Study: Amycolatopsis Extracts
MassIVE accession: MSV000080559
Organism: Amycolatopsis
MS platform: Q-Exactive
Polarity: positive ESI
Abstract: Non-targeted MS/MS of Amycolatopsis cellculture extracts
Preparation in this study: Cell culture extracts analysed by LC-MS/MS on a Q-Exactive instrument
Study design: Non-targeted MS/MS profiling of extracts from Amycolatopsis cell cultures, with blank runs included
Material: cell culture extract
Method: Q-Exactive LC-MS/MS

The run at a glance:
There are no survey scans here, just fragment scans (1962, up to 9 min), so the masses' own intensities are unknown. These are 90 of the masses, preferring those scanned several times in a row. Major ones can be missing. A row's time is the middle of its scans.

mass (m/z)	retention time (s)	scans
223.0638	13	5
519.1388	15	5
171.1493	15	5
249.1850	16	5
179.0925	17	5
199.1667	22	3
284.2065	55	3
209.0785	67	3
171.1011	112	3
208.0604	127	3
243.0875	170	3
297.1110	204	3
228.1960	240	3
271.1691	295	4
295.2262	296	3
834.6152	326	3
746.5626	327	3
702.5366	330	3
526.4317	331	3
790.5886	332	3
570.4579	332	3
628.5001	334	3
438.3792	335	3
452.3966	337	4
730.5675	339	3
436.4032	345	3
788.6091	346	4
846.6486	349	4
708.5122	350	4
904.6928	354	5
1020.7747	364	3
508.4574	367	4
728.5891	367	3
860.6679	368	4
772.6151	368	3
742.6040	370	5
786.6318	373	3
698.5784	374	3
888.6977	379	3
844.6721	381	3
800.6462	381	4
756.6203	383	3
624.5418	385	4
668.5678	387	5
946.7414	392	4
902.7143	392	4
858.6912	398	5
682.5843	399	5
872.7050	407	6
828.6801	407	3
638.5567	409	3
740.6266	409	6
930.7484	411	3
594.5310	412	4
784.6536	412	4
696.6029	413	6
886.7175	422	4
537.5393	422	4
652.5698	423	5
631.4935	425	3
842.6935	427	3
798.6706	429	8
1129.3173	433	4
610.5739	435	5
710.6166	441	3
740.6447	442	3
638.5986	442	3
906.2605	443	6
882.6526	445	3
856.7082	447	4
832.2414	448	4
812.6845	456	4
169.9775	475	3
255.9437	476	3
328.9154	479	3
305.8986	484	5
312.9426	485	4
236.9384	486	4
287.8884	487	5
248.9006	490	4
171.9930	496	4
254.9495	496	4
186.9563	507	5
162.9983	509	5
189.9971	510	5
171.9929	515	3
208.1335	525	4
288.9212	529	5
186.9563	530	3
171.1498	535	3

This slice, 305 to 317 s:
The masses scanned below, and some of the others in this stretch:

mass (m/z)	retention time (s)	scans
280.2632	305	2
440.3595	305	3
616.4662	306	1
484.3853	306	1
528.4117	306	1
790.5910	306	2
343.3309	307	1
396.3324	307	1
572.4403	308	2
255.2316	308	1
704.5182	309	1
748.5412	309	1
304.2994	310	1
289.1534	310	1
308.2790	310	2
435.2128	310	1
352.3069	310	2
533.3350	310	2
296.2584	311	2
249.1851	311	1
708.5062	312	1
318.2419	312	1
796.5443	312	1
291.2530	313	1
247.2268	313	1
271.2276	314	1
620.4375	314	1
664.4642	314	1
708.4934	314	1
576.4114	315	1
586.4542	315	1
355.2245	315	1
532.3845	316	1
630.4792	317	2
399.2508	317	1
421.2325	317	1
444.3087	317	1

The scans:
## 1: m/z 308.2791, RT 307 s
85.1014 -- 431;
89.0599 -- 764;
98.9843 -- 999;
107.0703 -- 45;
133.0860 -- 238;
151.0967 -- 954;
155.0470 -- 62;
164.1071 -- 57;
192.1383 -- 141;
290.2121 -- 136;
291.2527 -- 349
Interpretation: The ion is C16H38NO4+.
Annotated peaks:
  m/z 85.1014 C6H13+
  m/z 107.0703 C4H11O3+
  m/z 151.0967 C6H15O4+
  m/z 291.2527 C16H35O4+ (NH3 lost)

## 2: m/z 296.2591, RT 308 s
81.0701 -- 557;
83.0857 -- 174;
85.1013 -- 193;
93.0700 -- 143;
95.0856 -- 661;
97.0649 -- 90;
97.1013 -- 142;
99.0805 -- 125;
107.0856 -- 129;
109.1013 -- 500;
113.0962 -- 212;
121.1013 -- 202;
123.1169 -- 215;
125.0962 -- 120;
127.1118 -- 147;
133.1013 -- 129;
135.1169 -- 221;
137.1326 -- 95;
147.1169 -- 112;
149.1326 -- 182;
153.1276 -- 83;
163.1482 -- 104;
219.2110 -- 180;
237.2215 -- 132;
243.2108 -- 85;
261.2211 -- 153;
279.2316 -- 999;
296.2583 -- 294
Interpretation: The ion is C18H34NO2+.
Annotated peaks:
  m/z 81.0701 C6H9+
  m/z 83.0857 C6H11+
  m/z 85.1013 C6H13+
  m/z 93.0700 C7H9+
  m/z 95.0856 C7H11+
  m/z 97.0649 C6H9O+
  m/z 97.1013 C7H13+
  m/z 99.0805 C6H11O+
  m/z 107.0856 C8H11+
  m/z 109.1013 C8H13+
  m/z 113.0962 C7H13O+
  m/z 121.1013 C9H13+
  m/z 123.1169 C9H15+
  m/z 125.0962 C8H13O+
  m/z 127.1118 C8H15O+
  m/z 133.1013 C10H13+
  m/z 135.1169 C10H15+
  m/z 137.1326 C10H17+
  m/z 147.1169 C11H15+
  m/z 149.1326 C11H17+
  m/z 153.1276 C10H17O+
  m/z 163.1482 C12H19+
  m/z 219.2110 C16H27+ (C2H7NO2 lost)
  m/z 237.2215 C16H29O+ (C2H5NO lost)
  m/z 243.2108 C18H27+ (2 H2O + NH3 lost)
  m/z 261.2211 C18H29O+ (H2O + NH3 lost)
  m/z 279.2316 C18H31O2+ (NH3 lost)
  m/z 296.2583 C18H34NO2+ precursor

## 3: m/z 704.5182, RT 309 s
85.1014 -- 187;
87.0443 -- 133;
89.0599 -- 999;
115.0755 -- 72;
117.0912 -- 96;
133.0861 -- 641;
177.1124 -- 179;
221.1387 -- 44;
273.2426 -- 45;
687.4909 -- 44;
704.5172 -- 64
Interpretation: [M+NH4]+ of C34H70O13; a weak lead is CCCCCCCCCCOCCOCCOCCOCCOCCOCCOCCOCCOCCOCCOCCOCCO or something close to it. Likely class: Organooxygen compounds.
Annotated peaks:
  m/z 85.1014 C6H13+
  m/z 87.0443 C4H7O2+
  m/z 89.0599 C4H9O2+
  m/z 115.0755 C6H11O2+
  m/z 117.0912 C6H13O2+
  m/z 133.0861 C6H13O3+
  m/z 177.1124 C8H17O4+
  m/z 221.1387 C10H21O5+
  m/z 273.2426 C16H33O3+
  m/z 687.4909 C34H71O13+ (NH3 lost)
  m/z 704.5172 C34H74NO13+ precursor

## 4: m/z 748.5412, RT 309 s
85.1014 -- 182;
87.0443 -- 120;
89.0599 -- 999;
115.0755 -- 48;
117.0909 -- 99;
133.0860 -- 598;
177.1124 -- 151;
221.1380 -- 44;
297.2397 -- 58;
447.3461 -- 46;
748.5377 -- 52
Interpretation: [M+NH4]+ of C36H74O14; a weak lead is CCCCCCCCCCOCCOCCOCCOCCOCCOCCOCCOCCOCCOCCOCCOCCOCCO or something close to it. Likely class: Organooxygen compounds.
Annotated peaks:
  m/z 85.1014 C6H13+
  m/z 87.0443 C4H7O2+
  m/z 89.0599 C4H9O2+
  m/z 115.0755 C6H11O2+
  m/z 117.0909 C6H13O2+
  m/z 133.0860 C6H13O3+
  m/z 177.1124 C8H17O4+
  m/z 221.1380 C10H21O5+
  m/z 748.5377 C36H78NO14+ precursor

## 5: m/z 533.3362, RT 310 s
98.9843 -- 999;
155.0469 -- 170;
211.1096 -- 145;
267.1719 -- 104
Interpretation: The ion is C24H55O8P2+. Likely class: Organic phosphoric acids and derivatives.
Annotated peaks:
  m/z 98.9843 H4O4P+
  m/z 155.0469 C4H12O4P+
  m/z 211.1096 C8H20O4P+
  m/z 267.1719 C12H28O4P+

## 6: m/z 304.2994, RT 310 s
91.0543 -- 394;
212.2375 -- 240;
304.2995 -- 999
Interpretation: [M]+ of C21H38N; a weak lead is Benzododecinium, CCCCCCCCCCCC[N+](C)(C)Cc1ccccc1 or something close to it.
Annotated peaks:
  m/z 91.0543 C7H7+
  m/z 212.2375 C14H30N+ (C7H8 lost)
  m/z 304.2995 C21H38N+ precursor

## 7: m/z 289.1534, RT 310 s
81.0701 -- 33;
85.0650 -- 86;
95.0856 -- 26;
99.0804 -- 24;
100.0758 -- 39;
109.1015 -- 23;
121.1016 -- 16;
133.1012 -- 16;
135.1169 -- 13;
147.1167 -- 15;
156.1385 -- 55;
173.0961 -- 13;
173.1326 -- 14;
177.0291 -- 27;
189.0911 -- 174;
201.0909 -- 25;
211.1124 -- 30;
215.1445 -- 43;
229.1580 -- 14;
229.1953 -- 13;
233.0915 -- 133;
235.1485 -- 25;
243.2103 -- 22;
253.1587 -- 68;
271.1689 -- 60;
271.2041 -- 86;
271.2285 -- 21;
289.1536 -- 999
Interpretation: The ion is C12H27NaO4P+. A better scan would help confirm this.

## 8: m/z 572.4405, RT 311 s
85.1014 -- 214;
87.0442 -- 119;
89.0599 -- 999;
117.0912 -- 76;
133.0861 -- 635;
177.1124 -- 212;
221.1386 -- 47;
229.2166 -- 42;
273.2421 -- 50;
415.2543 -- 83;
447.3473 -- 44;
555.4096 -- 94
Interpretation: Level 3: related to the [M+NH4]+ ion of Polidocanol, CCCCCCCCCCCCOCCOCCOCCOCCOCCOCCOCCOCCOCCO, with -C2H4 (-28.0313 Da). Likely C28H58O10, observed as [M+NH4]+. Suggests C2H4 fewer (chain two carbons shorter). The link is tentative.
Annotated peaks:
  m/z 85.1014 C6H13+
  m/z 87.0442 C4H7O2+
  m/z 89.0599 C4H9O2+
  m/z 117.0912 C6H13O2+
  m/z 133.0861 C6H13O3+
  m/z 177.1124 C8H17O4+
  m/z 221.1386 C10H21O5+
  m/z 229.2166 C14H29O2+
  m/z 273.2421 C16H33O3+
  m/z 415.2543 C18H39O10+
  m/z 555.4096 C28H59O10+ (NH3 lost)

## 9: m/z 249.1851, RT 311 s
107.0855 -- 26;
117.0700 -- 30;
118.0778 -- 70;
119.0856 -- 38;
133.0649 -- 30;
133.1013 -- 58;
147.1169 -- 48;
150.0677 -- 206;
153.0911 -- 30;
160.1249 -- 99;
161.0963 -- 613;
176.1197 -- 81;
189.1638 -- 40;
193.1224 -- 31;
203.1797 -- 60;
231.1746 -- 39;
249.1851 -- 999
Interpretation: Ion formula probably C16H25O2+.
Annotated peaks:
  m/z 107.0855 C8H11+
  m/z 117.0700 C9H9+
  m/z 118.0778 C9H10+•
  m/z 119.0856 C9H11+
  m/z 133.0649 C9H9O+
  m/z 133.1013 C10H13+
  m/z 147.1169 C11H15+
  m/z 150.0677 C9H10O2+•
  m/z 153.0911 C9H13O2+ (C7H12 lost)
  m/z 160.1249 C12H16+•
  m/z 161.0963 C11H13O+ (C5H12O lost)
  m/z 176.1197 C12H16O+•
  m/z 189.1638 C14H21+ (C2H4O2 lost)
  m/z 193.1224 C12H17O2+ (C4H8 lost)
  m/z 203.1797 C15H23+ (CH2O2 lost)
  m/z 231.1746 C16H23O+ (H2O lost)
  m/z 249.1851 C16H25O2+ precursor

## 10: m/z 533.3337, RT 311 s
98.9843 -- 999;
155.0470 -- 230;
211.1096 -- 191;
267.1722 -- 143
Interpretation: The ion is C24H55O8P2+.
Annotated peaks:
  m/z 98.9843 H4O4P+
  m/z 155.0470 C4H12O4P+
  m/z 211.1096 C8H20O4P+
  m/z 267.1722 C12H28O4P+

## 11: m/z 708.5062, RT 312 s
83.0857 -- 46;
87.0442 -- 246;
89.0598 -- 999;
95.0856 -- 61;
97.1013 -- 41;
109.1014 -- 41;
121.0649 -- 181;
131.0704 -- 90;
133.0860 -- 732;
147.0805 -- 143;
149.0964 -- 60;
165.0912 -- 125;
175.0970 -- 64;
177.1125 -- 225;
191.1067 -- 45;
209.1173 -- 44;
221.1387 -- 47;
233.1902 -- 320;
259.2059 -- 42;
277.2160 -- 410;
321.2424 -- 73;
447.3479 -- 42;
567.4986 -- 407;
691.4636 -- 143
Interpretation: Ranked ion formulas (unconfirmed): C40H70NO9+ 0.34. Small ions: 95.0856 C7H11+, 89.0598 C4H9O2+, 87.0442 C4H7O2+.

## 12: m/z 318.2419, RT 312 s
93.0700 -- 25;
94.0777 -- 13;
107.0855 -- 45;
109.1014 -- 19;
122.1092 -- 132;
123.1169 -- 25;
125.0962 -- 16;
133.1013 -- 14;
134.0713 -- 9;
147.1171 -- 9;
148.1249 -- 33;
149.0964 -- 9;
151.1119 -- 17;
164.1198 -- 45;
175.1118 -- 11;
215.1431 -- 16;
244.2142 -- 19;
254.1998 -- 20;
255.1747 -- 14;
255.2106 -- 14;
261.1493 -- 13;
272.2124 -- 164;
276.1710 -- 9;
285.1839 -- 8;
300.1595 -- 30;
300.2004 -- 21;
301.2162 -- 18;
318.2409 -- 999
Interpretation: The ion is C18H33NNaO2+. Another ion of the same compound would help confirm this.
Annotated peaks:
  m/z 93.0700 C7H9+
  m/z 107.0855 C8H11+
  m/z 109.1014 C8H13+
  m/z 123.1169 C9H15+
  m/z 125.0962 C8H13O+
  m/z 133.1013 C10H13+
  m/z 147.1171 C11H15+
  m/z 148.1249 C11H16+•
  m/z 149.0964 C10H13O+
  m/z 151.1119 C10H15O+
  m/z 164.1198 C11H16O+•
  m/z 318.2409 C18H33NNaO2+ precursor

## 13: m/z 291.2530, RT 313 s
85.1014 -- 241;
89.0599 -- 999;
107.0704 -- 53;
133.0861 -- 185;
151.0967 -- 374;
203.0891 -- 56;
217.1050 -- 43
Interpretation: [M+H]+ of C16H34O4; a weak lead is 2-[2-(2-decoxyethoxy)ethoxy]ethanol, CCCCCCCCCCOCCOCCOCCO or something close to it. Likely class: Organooxygen compounds.
Annotated peaks:
  m/z 85.1014 C6H13+
  m/z 107.0704 C4H11O3+
  m/z 151.0967 C6H15O4+

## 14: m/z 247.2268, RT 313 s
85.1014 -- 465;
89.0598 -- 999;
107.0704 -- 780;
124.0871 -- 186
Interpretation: [M+H]+ of C14H30O3; a weak lead is 2-(2-decoxyethoxy)ethanol, CCCCCCCCCCOCCOCCO or something close to it. Likely class: Organooxygen compounds.
Annotated peaks:
  m/z 85.1014 C6H13+
  m/z 107.0704 C4H11O3+

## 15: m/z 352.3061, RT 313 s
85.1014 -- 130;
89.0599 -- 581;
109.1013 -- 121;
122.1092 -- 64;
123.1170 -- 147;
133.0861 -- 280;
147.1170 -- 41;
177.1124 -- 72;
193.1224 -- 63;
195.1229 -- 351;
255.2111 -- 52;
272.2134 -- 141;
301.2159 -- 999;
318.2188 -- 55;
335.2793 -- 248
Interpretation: The ion is C18H42NO5+.
Annotated peaks:
  m/z 85.1014 C6H13+
  m/z 109.1013 C8H13+
  m/z 123.1170 C9H15+
  m/z 147.1170 C11H15+
  m/z 195.1229 C8H19O5+
  m/z 335.2793 C18H39O5+ (NH3 lost)

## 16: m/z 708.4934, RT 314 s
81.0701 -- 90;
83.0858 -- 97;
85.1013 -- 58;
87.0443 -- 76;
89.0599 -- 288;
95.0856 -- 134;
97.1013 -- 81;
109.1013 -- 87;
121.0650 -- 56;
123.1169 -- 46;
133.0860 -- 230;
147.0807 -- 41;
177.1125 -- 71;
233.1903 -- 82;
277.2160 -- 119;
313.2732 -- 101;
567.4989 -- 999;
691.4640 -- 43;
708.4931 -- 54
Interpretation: [M+NH4]+ of C36H66O12; best candidate, uncertain: Octoxynol-11, CC(C)(C)CC(C)(C)c1ccc(OCCOCCOCCOCCOCCOCCOCCOCCOCCOCCOCCO)cc1. A better scan would help confirm this.
Annotated peaks:
  m/z 81.0701 C6H9+
  m/z 83.0858 C6H11+
  m/z 85.1013 C6H13+
  m/z 87.0443 C4H7O2+
  m/z 89.0599 C4H9O2+
  m/z 95.0856 C7H11+
  m/z 97.1013 C7H13+
  m/z 109.1013 C8H13+
  m/z 121.0650 C8H9O+
  m/z 123.1169 C9H15+
  m/z 133.0860 C6H13O3+
  m/z 147.0807 C10H11O+
  m/z 177.1125 C8H17O4+
  m/z 233.1903 C16H25O+
  m/z 277.2160 C18H29O2+
  m/z 313.2732 C19H37O3+
  m/z 567.4989 C35H67O5+
  m/z 691.4640 C36H67O12+ (NH3 lost)
  m/z 708.4931 C36H70NO12+ precursor
Structure candidates for C36H66O12 [M+NH4]+, most likely first:
  Octoxynol-11, CC(C)(C)CC(C)(C)c1ccc(OCCOCCOCCOCCOCCOCCOCCOCCOCCOCCOCCO)cc1 (0.50)
  CCCCCCCCc1ccc(OCCOCCOCCOCCOCCOCCOCCOCCOCCOCCOCCO)cc1 (0.03)
  not listed (0.47)

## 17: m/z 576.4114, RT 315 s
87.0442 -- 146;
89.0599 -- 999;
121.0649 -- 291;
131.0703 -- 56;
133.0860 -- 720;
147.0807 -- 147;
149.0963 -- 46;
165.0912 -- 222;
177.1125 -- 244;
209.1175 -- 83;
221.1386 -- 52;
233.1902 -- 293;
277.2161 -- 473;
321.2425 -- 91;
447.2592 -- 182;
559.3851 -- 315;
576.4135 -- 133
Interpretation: [M+NH4]+ of C30H54O9; best candidate, uncertain: Anapoe-X-114, CC(C)(C)CC(C)(C)c1ccc(OCCOCCOCCOCCOCCOCCOCCOCCO)cc1.
Annotated peaks:
  m/z 87.0442 C4H7O2+
  m/z 89.0599 C4H9O2+
  m/z 121.0649 C8H9O+
  m/z 131.0703 C6H11O3+
  m/z 133.0860 C6H13O3+
  m/z 147.0807 C10H11O+
  m/z 149.0963 C10H13O+
  m/z 165.0912 C10H13O2+
  m/z 177.1125 C8H17O4+
  m/z 209.1175 C12H17O3+
  m/z 221.1386 C10H21O5+
  m/z 233.1902 C16H25O+
  m/z 277.2161 C18H29O2+
  m/z 447.2592 C22H39O9+
  m/z 559.3851 C30H55O9+ (NH3 lost)
  m/z 576.4135 C30H58NO9+ precursor
Structure candidates for C30H54O9 [M+NH4]+, most likely first:
  Anapoe-X-114, CC(C)(C)CC(C)(C)c1ccc(OCCOCCOCCOCCOCCOCCOCCOCCO)cc1 (0.53)
  CCCCCCCCc1ccc(OCCOCCOCCOCCOCCOCCOCCOCCO)cc1 (0.11)
  not listed (0.36)

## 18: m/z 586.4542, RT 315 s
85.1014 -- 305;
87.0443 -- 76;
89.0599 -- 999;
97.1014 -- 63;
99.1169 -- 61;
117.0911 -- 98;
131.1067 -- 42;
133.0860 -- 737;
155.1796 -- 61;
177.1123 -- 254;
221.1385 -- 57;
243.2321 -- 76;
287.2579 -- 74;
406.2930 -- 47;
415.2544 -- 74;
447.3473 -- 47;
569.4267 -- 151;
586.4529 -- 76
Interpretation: [M+NH4]+ of C29H60O10; a weak lead is CCCCCCCCCCCOCCOCCOCCOCCOCCOCCOCCOCCOCCO or something close to it.
Annotated peaks:
  m/z 85.1014 C6H13+
  m/z 87.0443 C4H7O2+
  m/z 89.0599 C4H9O2+
  m/z 97.1014 C7H13+
  m/z 99.1169 C7H15+
  m/z 117.0911 C6H13O2+
  m/z 131.1067 C7H15O2+
  m/z 133.0860 C6H13O3+
  m/z 155.1796 C11H23+
  m/z 177.1123 C8H17O4+
  m/z 221.1385 C10H21O5+
  m/z 243.2321 C15H31O2+
  m/z 287.2579 C17H35O3+
  m/z 415.2544 C18H39O10+
  m/z 569.4267 C29H61O10+ (NH3 lost)
  m/z 586.4529 C29H64NO10+ precursor

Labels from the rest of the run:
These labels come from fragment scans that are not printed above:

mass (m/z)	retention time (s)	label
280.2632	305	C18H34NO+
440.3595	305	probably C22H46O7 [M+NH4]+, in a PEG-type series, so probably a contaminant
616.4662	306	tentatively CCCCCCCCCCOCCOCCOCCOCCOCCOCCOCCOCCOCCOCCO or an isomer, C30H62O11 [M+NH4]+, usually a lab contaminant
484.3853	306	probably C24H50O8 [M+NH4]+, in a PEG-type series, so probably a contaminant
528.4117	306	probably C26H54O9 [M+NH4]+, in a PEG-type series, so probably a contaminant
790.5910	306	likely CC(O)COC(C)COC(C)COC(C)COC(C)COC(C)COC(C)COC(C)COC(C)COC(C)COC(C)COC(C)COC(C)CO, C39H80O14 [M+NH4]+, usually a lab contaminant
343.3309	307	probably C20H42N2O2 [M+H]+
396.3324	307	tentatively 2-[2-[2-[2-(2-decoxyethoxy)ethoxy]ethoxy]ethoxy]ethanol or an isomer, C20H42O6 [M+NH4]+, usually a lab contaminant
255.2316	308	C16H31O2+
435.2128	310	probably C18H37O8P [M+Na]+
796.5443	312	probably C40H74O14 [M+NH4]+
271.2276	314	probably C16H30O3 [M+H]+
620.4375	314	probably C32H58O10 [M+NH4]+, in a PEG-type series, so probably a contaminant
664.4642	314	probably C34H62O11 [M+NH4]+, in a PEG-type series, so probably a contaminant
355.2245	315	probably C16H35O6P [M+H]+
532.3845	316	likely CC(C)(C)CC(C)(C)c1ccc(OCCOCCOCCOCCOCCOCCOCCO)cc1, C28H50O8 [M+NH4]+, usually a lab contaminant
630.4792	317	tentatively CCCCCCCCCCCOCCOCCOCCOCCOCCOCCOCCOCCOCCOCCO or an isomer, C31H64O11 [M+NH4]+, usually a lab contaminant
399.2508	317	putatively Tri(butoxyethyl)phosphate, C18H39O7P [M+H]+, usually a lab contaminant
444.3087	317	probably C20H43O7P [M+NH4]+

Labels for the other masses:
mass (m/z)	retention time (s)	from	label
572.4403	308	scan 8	probably C28H58O10 [M+NH4]+, in a PEG-type series, so probably a contaminant
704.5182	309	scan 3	tentatively CCCCCCCCCCOCCOCCOCCOCCOCCOCCOCCOCCOCCOCCOCCOCCO or an isomer, C34H70O13 [M+NH4]+, usually a lab contaminant
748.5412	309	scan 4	tentatively CCCCCCCCCCOCCOCCOCCOCCOCCOCCOCCOCCOCCOCCOCCOCCOCCO or an isomer, C36H74O14 [M+NH4]+, usually a lab contaminant
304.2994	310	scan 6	tentatively Benzododecinium or an isomer, C21H38N [M]+, usually a lab contaminant
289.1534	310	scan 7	probably C12H27NaO4P+
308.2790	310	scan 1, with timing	probably [M+NH4]+ of the molecule that gives 291.2530 (tentatively 2-[2-(2-decoxyethoxy)ethoxy]ethanol or an isomer), usually a lab contaminant
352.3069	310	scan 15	C18H42NO5+, in a PEG-type series, so probably a contaminant
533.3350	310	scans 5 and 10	C24H55O8P2+
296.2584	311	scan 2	C18H34NO2+
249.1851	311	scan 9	tentatively C16H25O2+
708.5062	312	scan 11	unknown
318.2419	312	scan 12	probably C18H33NNaO2+
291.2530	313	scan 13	tentatively 2-[2-(2-decoxyethoxy)ethoxy]ethanol or an isomer, C16H34O4 [M+H]+, usually a lab contaminant
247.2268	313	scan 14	tentatively 2-(2-decoxyethoxy)ethanol or an isomer, C14H30O3 [M+H]+, usually a lab contaminant
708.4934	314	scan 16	tentatively Octoxynol-11, C36H66O12 [M+NH4]+, usually a lab contaminant
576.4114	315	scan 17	tentatively Anapoe-X-114, C30H54O9 [M+NH4]+, usually a lab contaminant
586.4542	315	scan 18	tentatively CCCCCCCCCCCOCCOCCOCCOCCOCCOCCOCCOCCOCCO or an isomer, C29H60O10 [M+NH4]+, usually a lab contaminant
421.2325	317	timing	probably [M+Na]+ of the molecule that gives 399.2508 (putatively Tri(butoxyethyl)phosphate), usually a lab contaminant

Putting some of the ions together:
- At 313 s, 2 masses probably come from one molecule, tentatively 2-[2-(2-decoxyethoxy)ethoxy]ethanol or an isomer (C16H34O4), usually a lab contaminant: 291.2530 [M+H]+ and 308.2790 [M+NH4]+.
- At 317 s, 2 masses probably come from one molecule, putatively Tri(butoxyethyl)phosphate (C18H39O7P), usually a lab contaminant: 399.2508 [M+H]+ and 421.2325 [M+Na]+.